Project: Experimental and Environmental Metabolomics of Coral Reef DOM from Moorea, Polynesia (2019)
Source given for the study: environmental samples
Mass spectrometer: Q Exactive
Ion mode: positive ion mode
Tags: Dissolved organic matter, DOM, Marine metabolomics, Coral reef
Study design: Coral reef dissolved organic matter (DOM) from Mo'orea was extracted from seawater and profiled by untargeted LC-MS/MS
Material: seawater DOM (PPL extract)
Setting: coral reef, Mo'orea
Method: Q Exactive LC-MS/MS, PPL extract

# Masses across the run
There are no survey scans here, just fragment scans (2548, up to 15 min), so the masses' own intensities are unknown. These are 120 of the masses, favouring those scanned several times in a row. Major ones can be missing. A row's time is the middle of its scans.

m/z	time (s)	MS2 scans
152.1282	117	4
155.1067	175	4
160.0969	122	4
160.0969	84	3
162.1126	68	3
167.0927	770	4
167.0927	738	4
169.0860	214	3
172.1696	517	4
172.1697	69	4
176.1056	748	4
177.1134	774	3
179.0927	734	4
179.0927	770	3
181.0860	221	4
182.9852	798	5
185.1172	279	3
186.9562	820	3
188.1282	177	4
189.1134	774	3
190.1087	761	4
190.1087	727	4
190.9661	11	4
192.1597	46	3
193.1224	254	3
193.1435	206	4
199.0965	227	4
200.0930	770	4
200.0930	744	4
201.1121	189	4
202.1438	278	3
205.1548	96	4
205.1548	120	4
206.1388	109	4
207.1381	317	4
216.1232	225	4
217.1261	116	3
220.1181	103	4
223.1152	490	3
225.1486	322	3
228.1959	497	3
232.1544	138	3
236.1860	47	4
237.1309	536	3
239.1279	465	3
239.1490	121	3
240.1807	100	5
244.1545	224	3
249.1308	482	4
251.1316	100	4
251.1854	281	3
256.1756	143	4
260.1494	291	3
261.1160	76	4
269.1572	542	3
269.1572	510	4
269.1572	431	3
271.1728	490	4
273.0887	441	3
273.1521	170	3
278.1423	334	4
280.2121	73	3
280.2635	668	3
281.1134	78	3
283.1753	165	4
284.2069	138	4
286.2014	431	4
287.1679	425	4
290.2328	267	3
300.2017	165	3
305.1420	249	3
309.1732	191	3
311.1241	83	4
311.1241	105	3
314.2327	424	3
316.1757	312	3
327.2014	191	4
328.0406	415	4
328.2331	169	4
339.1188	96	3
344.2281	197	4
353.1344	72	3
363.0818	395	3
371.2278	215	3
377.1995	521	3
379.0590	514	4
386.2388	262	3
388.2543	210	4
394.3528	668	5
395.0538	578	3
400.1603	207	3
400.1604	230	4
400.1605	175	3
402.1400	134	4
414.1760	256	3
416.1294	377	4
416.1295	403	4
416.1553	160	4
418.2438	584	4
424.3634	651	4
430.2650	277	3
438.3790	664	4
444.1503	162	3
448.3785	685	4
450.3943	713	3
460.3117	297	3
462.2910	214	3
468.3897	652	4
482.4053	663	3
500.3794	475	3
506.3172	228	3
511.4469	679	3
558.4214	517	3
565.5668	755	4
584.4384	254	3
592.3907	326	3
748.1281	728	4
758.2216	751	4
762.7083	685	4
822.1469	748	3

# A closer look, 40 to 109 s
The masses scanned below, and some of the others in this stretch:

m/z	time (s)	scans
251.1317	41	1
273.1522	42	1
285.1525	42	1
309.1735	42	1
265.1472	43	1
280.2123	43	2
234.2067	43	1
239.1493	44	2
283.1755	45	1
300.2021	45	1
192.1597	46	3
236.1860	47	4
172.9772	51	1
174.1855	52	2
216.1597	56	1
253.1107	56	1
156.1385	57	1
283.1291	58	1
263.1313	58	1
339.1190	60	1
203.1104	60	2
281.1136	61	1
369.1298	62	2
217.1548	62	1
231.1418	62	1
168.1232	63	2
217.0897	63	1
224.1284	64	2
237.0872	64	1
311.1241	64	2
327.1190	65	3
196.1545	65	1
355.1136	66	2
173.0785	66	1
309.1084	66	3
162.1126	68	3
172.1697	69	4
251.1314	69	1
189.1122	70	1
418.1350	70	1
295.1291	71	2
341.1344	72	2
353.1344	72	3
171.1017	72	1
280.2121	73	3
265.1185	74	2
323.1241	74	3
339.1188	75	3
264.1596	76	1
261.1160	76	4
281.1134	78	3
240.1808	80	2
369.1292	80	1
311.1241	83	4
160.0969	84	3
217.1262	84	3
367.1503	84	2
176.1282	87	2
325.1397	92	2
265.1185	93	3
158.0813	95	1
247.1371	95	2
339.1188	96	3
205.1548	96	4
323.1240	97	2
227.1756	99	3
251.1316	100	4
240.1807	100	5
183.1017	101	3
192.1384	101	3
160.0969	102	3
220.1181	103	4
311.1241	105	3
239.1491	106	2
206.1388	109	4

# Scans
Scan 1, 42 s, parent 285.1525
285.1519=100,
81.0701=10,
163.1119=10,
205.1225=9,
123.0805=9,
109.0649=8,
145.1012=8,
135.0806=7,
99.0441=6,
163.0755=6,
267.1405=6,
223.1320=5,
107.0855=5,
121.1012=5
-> Ranked ion formulas (unconfirmed): C15H25O3S+, score 0.71. Assuming C15H25O3S+: assigned product ions: 223.1320 C13H19O3+, 205.1225 C13H17O2+, 163.1119 C11H15O+, 163.0755 C10H11O2+, 145.1012 C11H13+, 135.0806 C9H11O+, 109.0649 C7H9O+, 107.0855 C8H11+, 99.0441 C5H7O2+, 81.0701 C6H9+.

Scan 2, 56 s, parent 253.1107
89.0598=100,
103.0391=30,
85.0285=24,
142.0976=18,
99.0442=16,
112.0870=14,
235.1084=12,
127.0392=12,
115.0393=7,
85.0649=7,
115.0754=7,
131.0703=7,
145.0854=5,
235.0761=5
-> Small ions: 142.0976 C6H12N3O+, 131.0703 C6H11O3+, 115.0754 C6H11O2+, 112.0870 C5H10N3+, 103.0391 C4H7O3+, 89.0598 C4H9O2+, 85.0649 C5H9O+. Often a marker: 89.0598 (polyethylene glycol unit); isomers are possible. Ranked ion formulas (unconfirmed): C10H21O5S+, score 0.08.

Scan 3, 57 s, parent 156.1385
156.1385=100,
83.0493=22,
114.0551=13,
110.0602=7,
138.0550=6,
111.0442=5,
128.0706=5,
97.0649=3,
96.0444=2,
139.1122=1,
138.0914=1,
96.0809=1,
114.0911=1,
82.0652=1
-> Composition C9H18NO+; not identified further. May be an in-source fragment.

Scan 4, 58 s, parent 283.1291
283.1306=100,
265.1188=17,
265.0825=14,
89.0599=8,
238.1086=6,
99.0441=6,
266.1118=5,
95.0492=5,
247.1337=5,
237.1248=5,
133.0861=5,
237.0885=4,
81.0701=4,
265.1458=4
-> Composition C13H19N2O5+; not identified further. This scan alone may not settle the call. Estimated probability 0.97.
Peak assignments: 81.0701 = C6H9+; 89.0599 = C4H9O2+; 95.0492 = C6H7O+; 99.0441 = C5H7O2+; 133.0861 = C6H13O3+; 265.1188 = C13H17N2O4+ (H2O lost); 283.1306 = precursor

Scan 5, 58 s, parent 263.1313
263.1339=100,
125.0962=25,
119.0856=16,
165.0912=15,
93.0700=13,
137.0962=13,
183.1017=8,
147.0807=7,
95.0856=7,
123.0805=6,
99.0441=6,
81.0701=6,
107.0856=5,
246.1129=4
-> Ranked ion formulas (unconfirmed): C12H23O4S+, score 0.81. The first would be C12H22O4S as [M+H]+. Assuming C12H23O4S+: assigned ions: 183.1017 C10H15O3+, 165.0912 C10H13O2+, 147.0807 C10H11O+, 137.0962 C9H13O+, 125.0962 C8H13O+, 119.0856 C9H11+, 107.0856 C8H11+, 99.0441 C5H7O2+, 95.0856 C7H11+, 93.0700 C7H9+, 81.0701 C6H9+.

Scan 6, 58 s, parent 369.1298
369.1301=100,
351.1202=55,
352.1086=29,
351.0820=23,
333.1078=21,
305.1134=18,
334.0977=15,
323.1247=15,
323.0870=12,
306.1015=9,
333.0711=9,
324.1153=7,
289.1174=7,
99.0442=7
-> Composition C16H21N2O8+; not identified further. This scan alone may not settle the call.

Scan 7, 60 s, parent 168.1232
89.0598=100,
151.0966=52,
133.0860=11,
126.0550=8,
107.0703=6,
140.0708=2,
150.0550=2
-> Likely Triethylene glycol, OCCOCCOCCO (C6H14O4, [M+NH4]+). Estimated probability 0.81. Class: Organooxygen compounds.
Ranked candidates for C6H14O4 [M+NH4]+: Triethylene glycol, OCCOCCOCCO 0.81; other 0.19
Peak assignments: 89.0598 = C4H9O2+ (*CCOCCO); 107.0703 = C4H11O3+ (*OCCOCCO); 133.0860 = C6H13O3+ (H2O + NH3 lost); 151.0966 = C6H15O4+ (NH3 lost)

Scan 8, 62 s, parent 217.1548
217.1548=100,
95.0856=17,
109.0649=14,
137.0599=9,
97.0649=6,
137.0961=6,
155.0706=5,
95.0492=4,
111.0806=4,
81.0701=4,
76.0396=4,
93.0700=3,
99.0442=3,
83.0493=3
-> Likely formula C10H20N2O3 ([M+H]+, ion C10H21N2O3+). Estimated probability 0.84. Class: Fatty Acyls. This scan alone may not settle the call.
Ranked candidates for C10H20N2O3 [M+H]+: 4-(6-aminohexylamino)-4-oxobutanoic acid, NCCCCCCNC(=O)CCC(=O)O (in silico) 0.14; other 0.86
Peak assignments: 76.0396 = C2H6NO2+; 81.0701 = C6H9+; 83.0493 = C5H7O+; 93.0700 = C7H9+; 95.0492 = C6H7O+; 95.0856 = C7H11+; 97.0649 = C6H9O+; 99.0442 = C5H7O2+; 109.0649 = C7H9O+; 111.0806 = C7H11O+; 137.0961 = C9H13O+; 217.1548 = precursor

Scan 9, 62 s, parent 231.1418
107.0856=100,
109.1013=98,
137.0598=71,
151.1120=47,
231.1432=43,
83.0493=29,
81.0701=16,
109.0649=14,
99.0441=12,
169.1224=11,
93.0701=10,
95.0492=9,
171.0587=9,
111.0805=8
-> Composition C12H23O2S+; not identified further. This scan alone may not settle the call. Estimated probability 0.97.
Peak assignments: 81.0701 = C6H9+; 83.0493 = C5H7O+; 93.0701 = C7H9+; 95.0492 = C6H7O+; 99.0441 = C5H7O2+; 107.0856 = C8H11+; 109.0649 = C7H9O+; 109.1013 = C8H13+; 111.0805 = C7H11O+; 151.1120 = C10H15O+; 169.1224 = C10H17O2+ (C2H6S lost); 231.1432 = precursor

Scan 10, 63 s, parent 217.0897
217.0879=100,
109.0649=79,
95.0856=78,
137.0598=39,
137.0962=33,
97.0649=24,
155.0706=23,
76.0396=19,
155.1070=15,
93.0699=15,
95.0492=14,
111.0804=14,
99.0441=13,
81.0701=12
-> Small ions: 155.1070 C9H15O2+, 155.0706 C8H11O3+, 137.0962 C9H13O+, 111.0804 C7H11O+, 109.0649 C7H9O+, 99.0441 C5H7O2+, 97.0649 C6H9O+, 95.0856 C7H11+, 95.0492 C6H7O+, 93.0699 C7H9+, 81.0701 C6H9+, 76.0396 C2H6NO2+.

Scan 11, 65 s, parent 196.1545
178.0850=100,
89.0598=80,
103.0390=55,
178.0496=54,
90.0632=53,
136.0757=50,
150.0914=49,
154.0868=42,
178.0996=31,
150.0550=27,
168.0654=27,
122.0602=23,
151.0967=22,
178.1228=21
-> Ion formula probably C8H22NO4+. This scan alone may not settle the call.

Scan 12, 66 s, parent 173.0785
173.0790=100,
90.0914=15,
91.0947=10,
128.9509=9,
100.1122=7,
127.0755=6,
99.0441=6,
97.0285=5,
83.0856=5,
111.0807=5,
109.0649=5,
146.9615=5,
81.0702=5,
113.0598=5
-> Comes out with scan 7, and the two masses fit one molecule, C6H14O4, as [M+NH4]+ there and [M+Na]+ here. Without that clue: Small ions: 99.0441 C5H7O2+, 97.0285 C5H5O2+.

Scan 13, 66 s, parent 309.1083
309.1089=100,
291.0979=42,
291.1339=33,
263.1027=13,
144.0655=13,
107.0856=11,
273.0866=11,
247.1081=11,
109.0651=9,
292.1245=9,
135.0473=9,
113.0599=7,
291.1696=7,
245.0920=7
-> Likely formula C14H16N2O6 ([M+H]+, ion C14H17N2O6+). Estimated probability 0.86.
Ranked candidates for C14H16N2O6 [M+H]+: Indicaxanthin, O=C([O-])C1=CC(=CC=[N+]2CCCC2C(=O)O)CC(C(=O)O)N1 0.32; other 0.68
Peak assignments: 107.0856 = C8H11+; 109.0651 = C7H9O+; 113.0599 = C6H9O2+; 144.0655 = C6H10NO3+; 245.0920 = C13H13N2O3+ (CH2O2 + H2O lost); 247.1081 = C13H15N2O3+ (CH2O3 lost); 263.1027 = C13H15N2O4+ (CH2O2 lost); 273.0866 = C14H13N2O4+ (2 H2O lost); 291.0979 = C14H15N2O5+ (H2O lost); 309.1089 = precursor

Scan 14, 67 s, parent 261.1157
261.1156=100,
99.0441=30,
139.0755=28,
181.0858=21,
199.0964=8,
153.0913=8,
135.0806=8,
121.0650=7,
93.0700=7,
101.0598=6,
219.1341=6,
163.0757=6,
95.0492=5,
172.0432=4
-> Ranked ion formulas (unconfirmed): C12H21O4S+, score 0.68. Assuming C12H21O4S+: peaks explained: 199.0964 C10H15O4+, 181.0858 C10H13O3+, 163.0757 C10H11O2+, 153.0913 C9H13O2+, 139.0755 C8H11O2+, 135.0806 C9H11O+, 121.0650 C8H9O+, 101.0598 C5H9O2+, 99.0441 C5H7O2+, 95.0492 C6H7O+, 93.0700 C7H9+.

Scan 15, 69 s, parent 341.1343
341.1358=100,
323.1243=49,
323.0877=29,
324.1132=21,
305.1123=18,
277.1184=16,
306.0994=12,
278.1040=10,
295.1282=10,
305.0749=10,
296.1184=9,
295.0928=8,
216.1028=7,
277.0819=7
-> Likely formula C15H20N2O7 ([M+H]+, ion C15H21N2O7+). Estimated probability 0.87.
Peak assignments: 216.1028 = C13H14NO2+; 277.0819 = C13H13N2O5+; 277.1184 = C14H17N2O4+ (CH2O2 + H2O lost); 295.0928 = C13H15N2O6+ (C2H6O lost); 295.1282 = C14H19N2O5+ (CH2O2 lost); 323.1243 = C15H19N2O6+ (H2O lost); 341.1358 = precursor

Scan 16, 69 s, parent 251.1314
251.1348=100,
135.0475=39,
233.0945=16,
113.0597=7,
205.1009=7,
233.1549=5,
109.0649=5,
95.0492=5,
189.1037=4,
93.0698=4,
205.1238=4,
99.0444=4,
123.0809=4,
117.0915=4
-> Ion formula probably C10H20NO6+. The selected precursor is its M+1 isotope peak.

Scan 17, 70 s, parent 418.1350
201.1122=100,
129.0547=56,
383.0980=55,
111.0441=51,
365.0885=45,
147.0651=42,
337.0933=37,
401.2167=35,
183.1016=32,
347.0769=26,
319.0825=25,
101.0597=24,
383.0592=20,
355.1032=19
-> Likely formula C17H20O11 ([M+NH4]+, ion C17H24NO11+). Estimated probability 0.87.
Peak assignments: 101.0597 = C5H9O2+; 111.0441 = C6H7O2+; 129.0547 = C6H9O3+; 147.0651 = C6H11O4+; 183.1016 = C10H15O3+; 201.1122 = C10H17O4+; 347.0769 = C17H15O8+; 355.1032 = C16H19O9+ (CH5NO2 lost); 383.0980 = C17H19O10+ (H2O + NH3 lost)

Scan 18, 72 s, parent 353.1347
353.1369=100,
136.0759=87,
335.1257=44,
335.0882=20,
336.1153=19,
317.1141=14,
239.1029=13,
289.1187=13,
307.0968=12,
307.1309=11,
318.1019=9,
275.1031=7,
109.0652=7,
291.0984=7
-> Losses from the precursor: 2 H2O to 317.1141, CH2O2 + H2O to 289.1187. Small ions: 136.0759 C8H10NO+, 109.0652 C7H9O+. Often a marker: 136.0759 (tyrosine immonium); isomers are possible.

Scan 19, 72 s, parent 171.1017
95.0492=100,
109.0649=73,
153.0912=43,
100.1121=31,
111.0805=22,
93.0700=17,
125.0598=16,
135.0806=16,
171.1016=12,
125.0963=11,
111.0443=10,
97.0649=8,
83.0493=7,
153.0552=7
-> Likely formula C9H14O3 ([M+H]+, ion C9H15O3+). Estimated probability 0.84.
Peak assignments: 83.0493 = C5H7O+ (C4H8O2 lost); 93.0700 = C7H9+ (C2H6O3 lost); 95.0492 = C6H7O+ (C3H8O2 lost); 97.0649 = C6H9O+ (C3H6O2 lost); 109.0649 = C7H9O+ (C2H6O2 lost); 111.0443 = C6H7O2+ (C3H8O lost); 111.0805 = C7H11O+ (C2H4O2 lost); 125.0598 = C7H9O2+ (C2H6O lost); 125.0963 = C8H13O+ (CH2O2 lost); 135.0806 = C9H11O+ (2 H2O lost); 153.0912 = C9H13O2+ (H2O lost); 171.1016 = precursor

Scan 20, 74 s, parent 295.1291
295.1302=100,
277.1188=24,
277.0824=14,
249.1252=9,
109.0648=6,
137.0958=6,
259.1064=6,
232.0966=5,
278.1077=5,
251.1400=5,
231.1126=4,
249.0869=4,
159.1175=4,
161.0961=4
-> Likely formula C14H18N2O5 ([M+H]+, ion C14H19N2O5+). Estimated probability 0.71.
Ranked candidates for C14H18N2O5 [M+H]+: Glutamylphenylalanine, NC(CCC(=O)NC(Cc1ccccc1)C(=O)O)C(=O)O 0.06; NC(Cc1ccc(O)c(O)c1)C(=O)N1CCCC1C(=O)O 0.04; other 0.90
Peak assignments: 109.0648 = C7H9O+; 137.0958 = C9H13O+; 159.1175 = C12H15+; 161.0961 = C11H13O+; 231.1126 = C13H15N2O2+ (CH2O2 + H2O lost); 232.0966 = C13H14NO3+ (CH5NO2 lost); 249.0869 = C12H13N2O4+ (C2H6O lost); 251.1400 = C13H19N2O3+ (CO2 lost); 277.1188 = C14H17N2O4+ (H2O lost); 295.1302 = precursor

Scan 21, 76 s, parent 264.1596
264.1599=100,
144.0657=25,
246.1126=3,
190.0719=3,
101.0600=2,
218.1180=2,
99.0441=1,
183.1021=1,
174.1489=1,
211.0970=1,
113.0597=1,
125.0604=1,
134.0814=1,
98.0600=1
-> Ion formula probably C15H22NO3+. Estimated probability 0.89.
Peak assignments: 99.0441 = C5H7O2+; 101.0600 = C5H9O2+; 113.0597 = C6H9O2+; 144.0657 = C6H10NO3+; 183.1021 = C10H15O3+ (C5H7N lost); 218.1180 = C13H16NO2+ (C2H6O lost); 264.1599 = precursor

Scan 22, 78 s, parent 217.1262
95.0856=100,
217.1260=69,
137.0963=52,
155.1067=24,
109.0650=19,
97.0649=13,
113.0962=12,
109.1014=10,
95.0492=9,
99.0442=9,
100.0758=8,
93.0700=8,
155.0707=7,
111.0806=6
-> Small ions: 155.1067 C9H15O2+, 113.0962 C7H13O+, 111.0806 C7H11O+, 109.1014 C8H13+, 99.0442 C5H7O2+, 97.0649 C6H9O+, 95.0856 C7H11+. Ranked ion formulas (unconfirmed): C11H21O2S+, score 0.30.

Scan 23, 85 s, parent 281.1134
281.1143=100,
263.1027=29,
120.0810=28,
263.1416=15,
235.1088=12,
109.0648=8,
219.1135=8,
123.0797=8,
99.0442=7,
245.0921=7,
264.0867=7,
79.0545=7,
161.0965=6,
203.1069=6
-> Likely formula C13H16N2O5 ([M+H]+, ion C13H17N2O5+). Estimated probability 0.87.
Peak assignments: 79.0545 = C6H7+; 99.0442 = C5H7O2+; 109.0648 = C7H9O+; 120.0810 = C8H10N+; 161.0965 = C11H13O+; 219.1135 = C12H15N2O2+ (CH2O3 lost); 235.1088 = C12H15N2O3+ (CH2O2 lost); 245.0921 = C13H13N2O3+ (2 H2O lost); 263.1027 = C13H15N2O4+ (H2O lost); 264.0867 = C13H14NO5+ (NH3 lost); 281.1143 = precursor

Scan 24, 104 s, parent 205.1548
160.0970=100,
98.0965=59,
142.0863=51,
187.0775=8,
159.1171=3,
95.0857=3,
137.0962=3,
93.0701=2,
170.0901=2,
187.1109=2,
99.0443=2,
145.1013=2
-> Composition C9H21N2O3+; not identified further. Estimated probability 1.00.
Peak assignments: 98.0965 = C6H12N+; 142.0863 = C7H12NO2+; 160.0970 = C7H14NO3+ (C2H7N lost)

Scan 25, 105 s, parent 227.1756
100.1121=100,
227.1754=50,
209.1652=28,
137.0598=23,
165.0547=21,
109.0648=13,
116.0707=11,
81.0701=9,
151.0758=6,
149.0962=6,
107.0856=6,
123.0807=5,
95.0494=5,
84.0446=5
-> Composition C12H23N2O2+; not identified further. Estimated probability 0.95.
Peak assignments: 81.0701 = C6H9+; 84.0446 = C4H6NO+; 95.0494 = C6H7O+; 100.1121 = C6H14N+; 107.0856 = C8H11+; 109.0648 = C7H9O+; 116.0707 = C5H10NO2+; 149.0962 = C10H13O+; 209.1652 = C12H21N2O+ (H2O lost); 227.1754 = precursor

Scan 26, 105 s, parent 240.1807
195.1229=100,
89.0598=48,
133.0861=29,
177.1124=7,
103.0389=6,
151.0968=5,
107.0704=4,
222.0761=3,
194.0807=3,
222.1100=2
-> Likely formula C10H22O5 ([M+NH4]+, ion C10H26NO5+). Estimated probability 0.94.
Ranked candidates for C10H22O5 [M+NH4]+: 3,6,9,12-Tetraoxatetradecan-1-ol, CCOCCOCCOCCOCCO 0.43; other 0.57
Peak assignments: 89.0598 = C4H9O2+; 103.0389 = C4H7O3+; 107.0704 = C4H11O3+; 151.0968 = C6H15O4+ (C4H11NO lost); 177.1124 = C8H17O4+; 195.1229 = C8H19O5+ (C2H7N lost)

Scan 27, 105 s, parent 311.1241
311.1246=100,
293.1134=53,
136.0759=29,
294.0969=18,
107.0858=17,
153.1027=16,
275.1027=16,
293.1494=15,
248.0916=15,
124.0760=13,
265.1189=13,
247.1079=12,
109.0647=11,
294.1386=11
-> Composition C14H19N2O6+; not identified further. Estimated probability 0.99.
Peak assignments: 107.0858 = C8H11+; 109.0647 = C7H9O+; 124.0760 = C7H10NO+; 136.0759 = C8H10NO+; 153.1027 = C8H13N2O+; 247.1079 = C13H15N2O3+ (CH2O2 + H2O lost); 248.0916 = C13H14NO4+ (CH5NO2 lost); 265.1189 = C13H17N2O4+ (CH2O2 lost); 275.1027 = C14H15N2O4+ (2 H2O lost); 293.1134 = C14H17N2O5+ (H2O lost); 294.0969 = C14H16NO6+ (NH3 lost); 311.1246 = precursor

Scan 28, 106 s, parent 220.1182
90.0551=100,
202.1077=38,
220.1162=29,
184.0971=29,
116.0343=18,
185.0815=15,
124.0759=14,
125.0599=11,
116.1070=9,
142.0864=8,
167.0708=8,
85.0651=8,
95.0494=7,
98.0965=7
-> Composition C9H18NO5+; not identified further. Estimated probability 1.00. Class: Organooxygen compounds.
Peak assignments: 85.0651 = C5H9O+; 90.0551 = C3H8NO2+; 95.0494 = C6H7O+; 98.0965 = C6H12N+; 116.0343 = C4H6NO3+; 116.1070 = C6H14NO+; 124.0759 = C7H10NO+; 125.0599 = C7H9O2+; 142.0864 = C7H12NO2+ (C2H6O3 lost); 167.0708 = C9H11O3+ (2 H2O + NH3 lost); 184.0971 = C9H14NO3+ (2 H2O lost); 185.0815 = C9H13O4+ (H2O + NH3 lost); 202.1077 = C9H16NO4+ (H2O lost); 220.1162 = precursor

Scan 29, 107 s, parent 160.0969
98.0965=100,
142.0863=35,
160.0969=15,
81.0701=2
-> Likely formula C7H13NO3 ([M+H]+, ion C7H14NO3+). Estimated probability 0.93.
Peak assignments: 98.0965 = C6H12N+ (CH2O3 lost); 142.0863 = C7H12NO2+ (H2O lost); 160.0969 = precursor

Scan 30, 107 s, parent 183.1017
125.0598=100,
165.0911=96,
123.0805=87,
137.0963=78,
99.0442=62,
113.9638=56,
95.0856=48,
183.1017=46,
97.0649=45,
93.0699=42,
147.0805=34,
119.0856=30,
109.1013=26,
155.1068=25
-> Likely formula C10H14O3 ([M+H]+, ion C10H15O3+). Estimated probability 0.85.
Peak assignments: 93.0699 = C7H9+ (C3H6O3 lost); 95.0856 = C7H11+ (C3H4O3 lost); 97.0649 = C6H9O+ (C4H6O2 lost); 99.0442 = C5H7O2+ (C5H8O lost); 109.1013 = C8H13+ (C2H2O3 lost); 119.0856 = C9H11+ (CH2O2 + H2O lost); 125.0598 = C7H9O2+ (C3H6O lost); 137.0963 = C9H13O+ (CH2O2 lost); 147.0805 = C10H11O+ (2 H2O lost); 155.1068 = C9H15O2+ (CO lost); 165.0911 = C10H13O2+ (H2O lost); 183.1017 = precursor

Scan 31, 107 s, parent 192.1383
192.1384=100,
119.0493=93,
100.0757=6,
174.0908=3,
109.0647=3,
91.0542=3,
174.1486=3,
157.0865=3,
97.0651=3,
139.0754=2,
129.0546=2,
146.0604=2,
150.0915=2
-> Composition C12H18NO+; not identified further. Estimated probability 1.00. Class: Benzene and substituted derivatives.
Peak assignments: 100.0757 = C5H10NO+ (C7H8 lost); 119.0493 = C8H7O+ (C4H11N lost); 192.1384 = precursor

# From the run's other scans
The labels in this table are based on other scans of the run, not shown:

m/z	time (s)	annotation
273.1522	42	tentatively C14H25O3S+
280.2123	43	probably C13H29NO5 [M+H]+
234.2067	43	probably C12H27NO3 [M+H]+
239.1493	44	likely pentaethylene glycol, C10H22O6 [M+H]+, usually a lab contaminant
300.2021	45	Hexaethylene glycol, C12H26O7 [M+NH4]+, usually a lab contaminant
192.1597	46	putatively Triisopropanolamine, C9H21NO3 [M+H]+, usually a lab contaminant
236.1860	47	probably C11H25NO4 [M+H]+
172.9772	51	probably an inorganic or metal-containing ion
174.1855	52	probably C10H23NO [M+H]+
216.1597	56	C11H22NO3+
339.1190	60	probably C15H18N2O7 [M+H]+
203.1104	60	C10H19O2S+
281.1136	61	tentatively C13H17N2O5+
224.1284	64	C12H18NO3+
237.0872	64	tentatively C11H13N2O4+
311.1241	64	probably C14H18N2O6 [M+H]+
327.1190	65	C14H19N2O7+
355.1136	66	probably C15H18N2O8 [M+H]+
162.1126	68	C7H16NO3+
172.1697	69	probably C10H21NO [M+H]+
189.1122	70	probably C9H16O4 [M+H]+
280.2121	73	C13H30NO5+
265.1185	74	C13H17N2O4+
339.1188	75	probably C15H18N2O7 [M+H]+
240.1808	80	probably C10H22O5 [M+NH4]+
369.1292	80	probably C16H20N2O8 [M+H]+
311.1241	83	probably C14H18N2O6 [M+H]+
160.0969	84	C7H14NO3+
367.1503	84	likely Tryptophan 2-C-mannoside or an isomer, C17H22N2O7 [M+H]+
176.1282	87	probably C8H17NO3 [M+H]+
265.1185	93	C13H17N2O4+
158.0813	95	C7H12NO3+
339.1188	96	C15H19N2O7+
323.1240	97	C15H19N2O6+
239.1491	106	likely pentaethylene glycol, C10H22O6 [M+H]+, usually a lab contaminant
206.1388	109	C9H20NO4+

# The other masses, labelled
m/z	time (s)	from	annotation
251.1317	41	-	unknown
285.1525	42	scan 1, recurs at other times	unknown (perhaps background, or a peak's tail)
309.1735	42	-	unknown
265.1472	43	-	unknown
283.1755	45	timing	probably [M+H]+ of the molecule that gives 300.2021 (Hexaethylene glycol), usually a lab contaminant
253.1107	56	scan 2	unknown
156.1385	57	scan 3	probably C9H18NO+
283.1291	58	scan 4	probably C13H19N2O5+
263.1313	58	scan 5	unknown
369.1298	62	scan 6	probably C16H21N2O8+
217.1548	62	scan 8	probably C10H20N2O3 [M+H]+
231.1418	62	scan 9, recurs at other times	probably C12H23O2S+ (perhaps background, or a peak's tail)
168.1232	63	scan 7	likely Triethylene glycol, C6H14O4 [M+NH4]+, usually a lab contaminant
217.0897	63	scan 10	unknown
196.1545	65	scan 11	tentatively C8H22NO4+
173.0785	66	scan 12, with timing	probably [M+Na]+ of the molecule that gives 168.1232 (likely Triethylene glycol), usually a lab contaminant
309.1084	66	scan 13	probably C14H16N2O6 [M+H]+
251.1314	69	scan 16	perhaps an isotope peak of C10H20NO6+
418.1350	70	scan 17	probably C17H20O11 [M+NH4]+
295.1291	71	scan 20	probably C14H18N2O5 [M+H]+
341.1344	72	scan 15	probably C15H20N2O7 [M+H]+
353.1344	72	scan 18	unknown
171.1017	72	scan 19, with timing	probably [M+H-H2O]+ of the molecule that gives 189.1122 (C9H16O4)
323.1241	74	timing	probably [M+H-H2O]+ of the molecule that gives 341.1344 (C15H20N2O7)
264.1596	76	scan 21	tentatively C15H22NO3+
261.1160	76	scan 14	unknown
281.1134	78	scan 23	probably C13H16N2O5 [M+H]+
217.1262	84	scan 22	unknown
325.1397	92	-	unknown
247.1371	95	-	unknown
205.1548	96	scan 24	C9H21N2O3+
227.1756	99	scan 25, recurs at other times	C12H23N2O2+ (perhaps background, or a peak's tail)
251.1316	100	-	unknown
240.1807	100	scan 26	probably C10H22O5 [M+NH4]+
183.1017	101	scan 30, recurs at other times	probably C10H14O3 [M+H]+ (perhaps background, or a peak's tail)
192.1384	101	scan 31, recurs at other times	C12H18NO+ (perhaps background, or a peak's tail)
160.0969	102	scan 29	probably C7H13NO3 [M+H]+
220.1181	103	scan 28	C9H18NO5+
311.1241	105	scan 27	C14H19N2O6+

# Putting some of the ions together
- At 45 s, 2 masses probably come from one molecule, Hexaethylene glycol (C12H26O7), usually a lab contaminant: 300.2021 [M+NH4]+ and 283.1755 [M+H]+.
- At 63 s, 2 masses probably come from one molecule, likely Triethylene glycol (C6H14O4), usually a lab contaminant: 168.1232 [M+NH4]+ and 173.0785 [M+Na]+.
- At 70 s, 2 masses probably come from one molecule, C9H16O4: 189.1122 [M+H]+ and 171.1017 [M+H-H2O]+.
- At 72 s, 2 masses probably come from one molecule, C15H20N2O7: 341.1344 [M+H]+ and 323.1241 [M+H-H2O]+.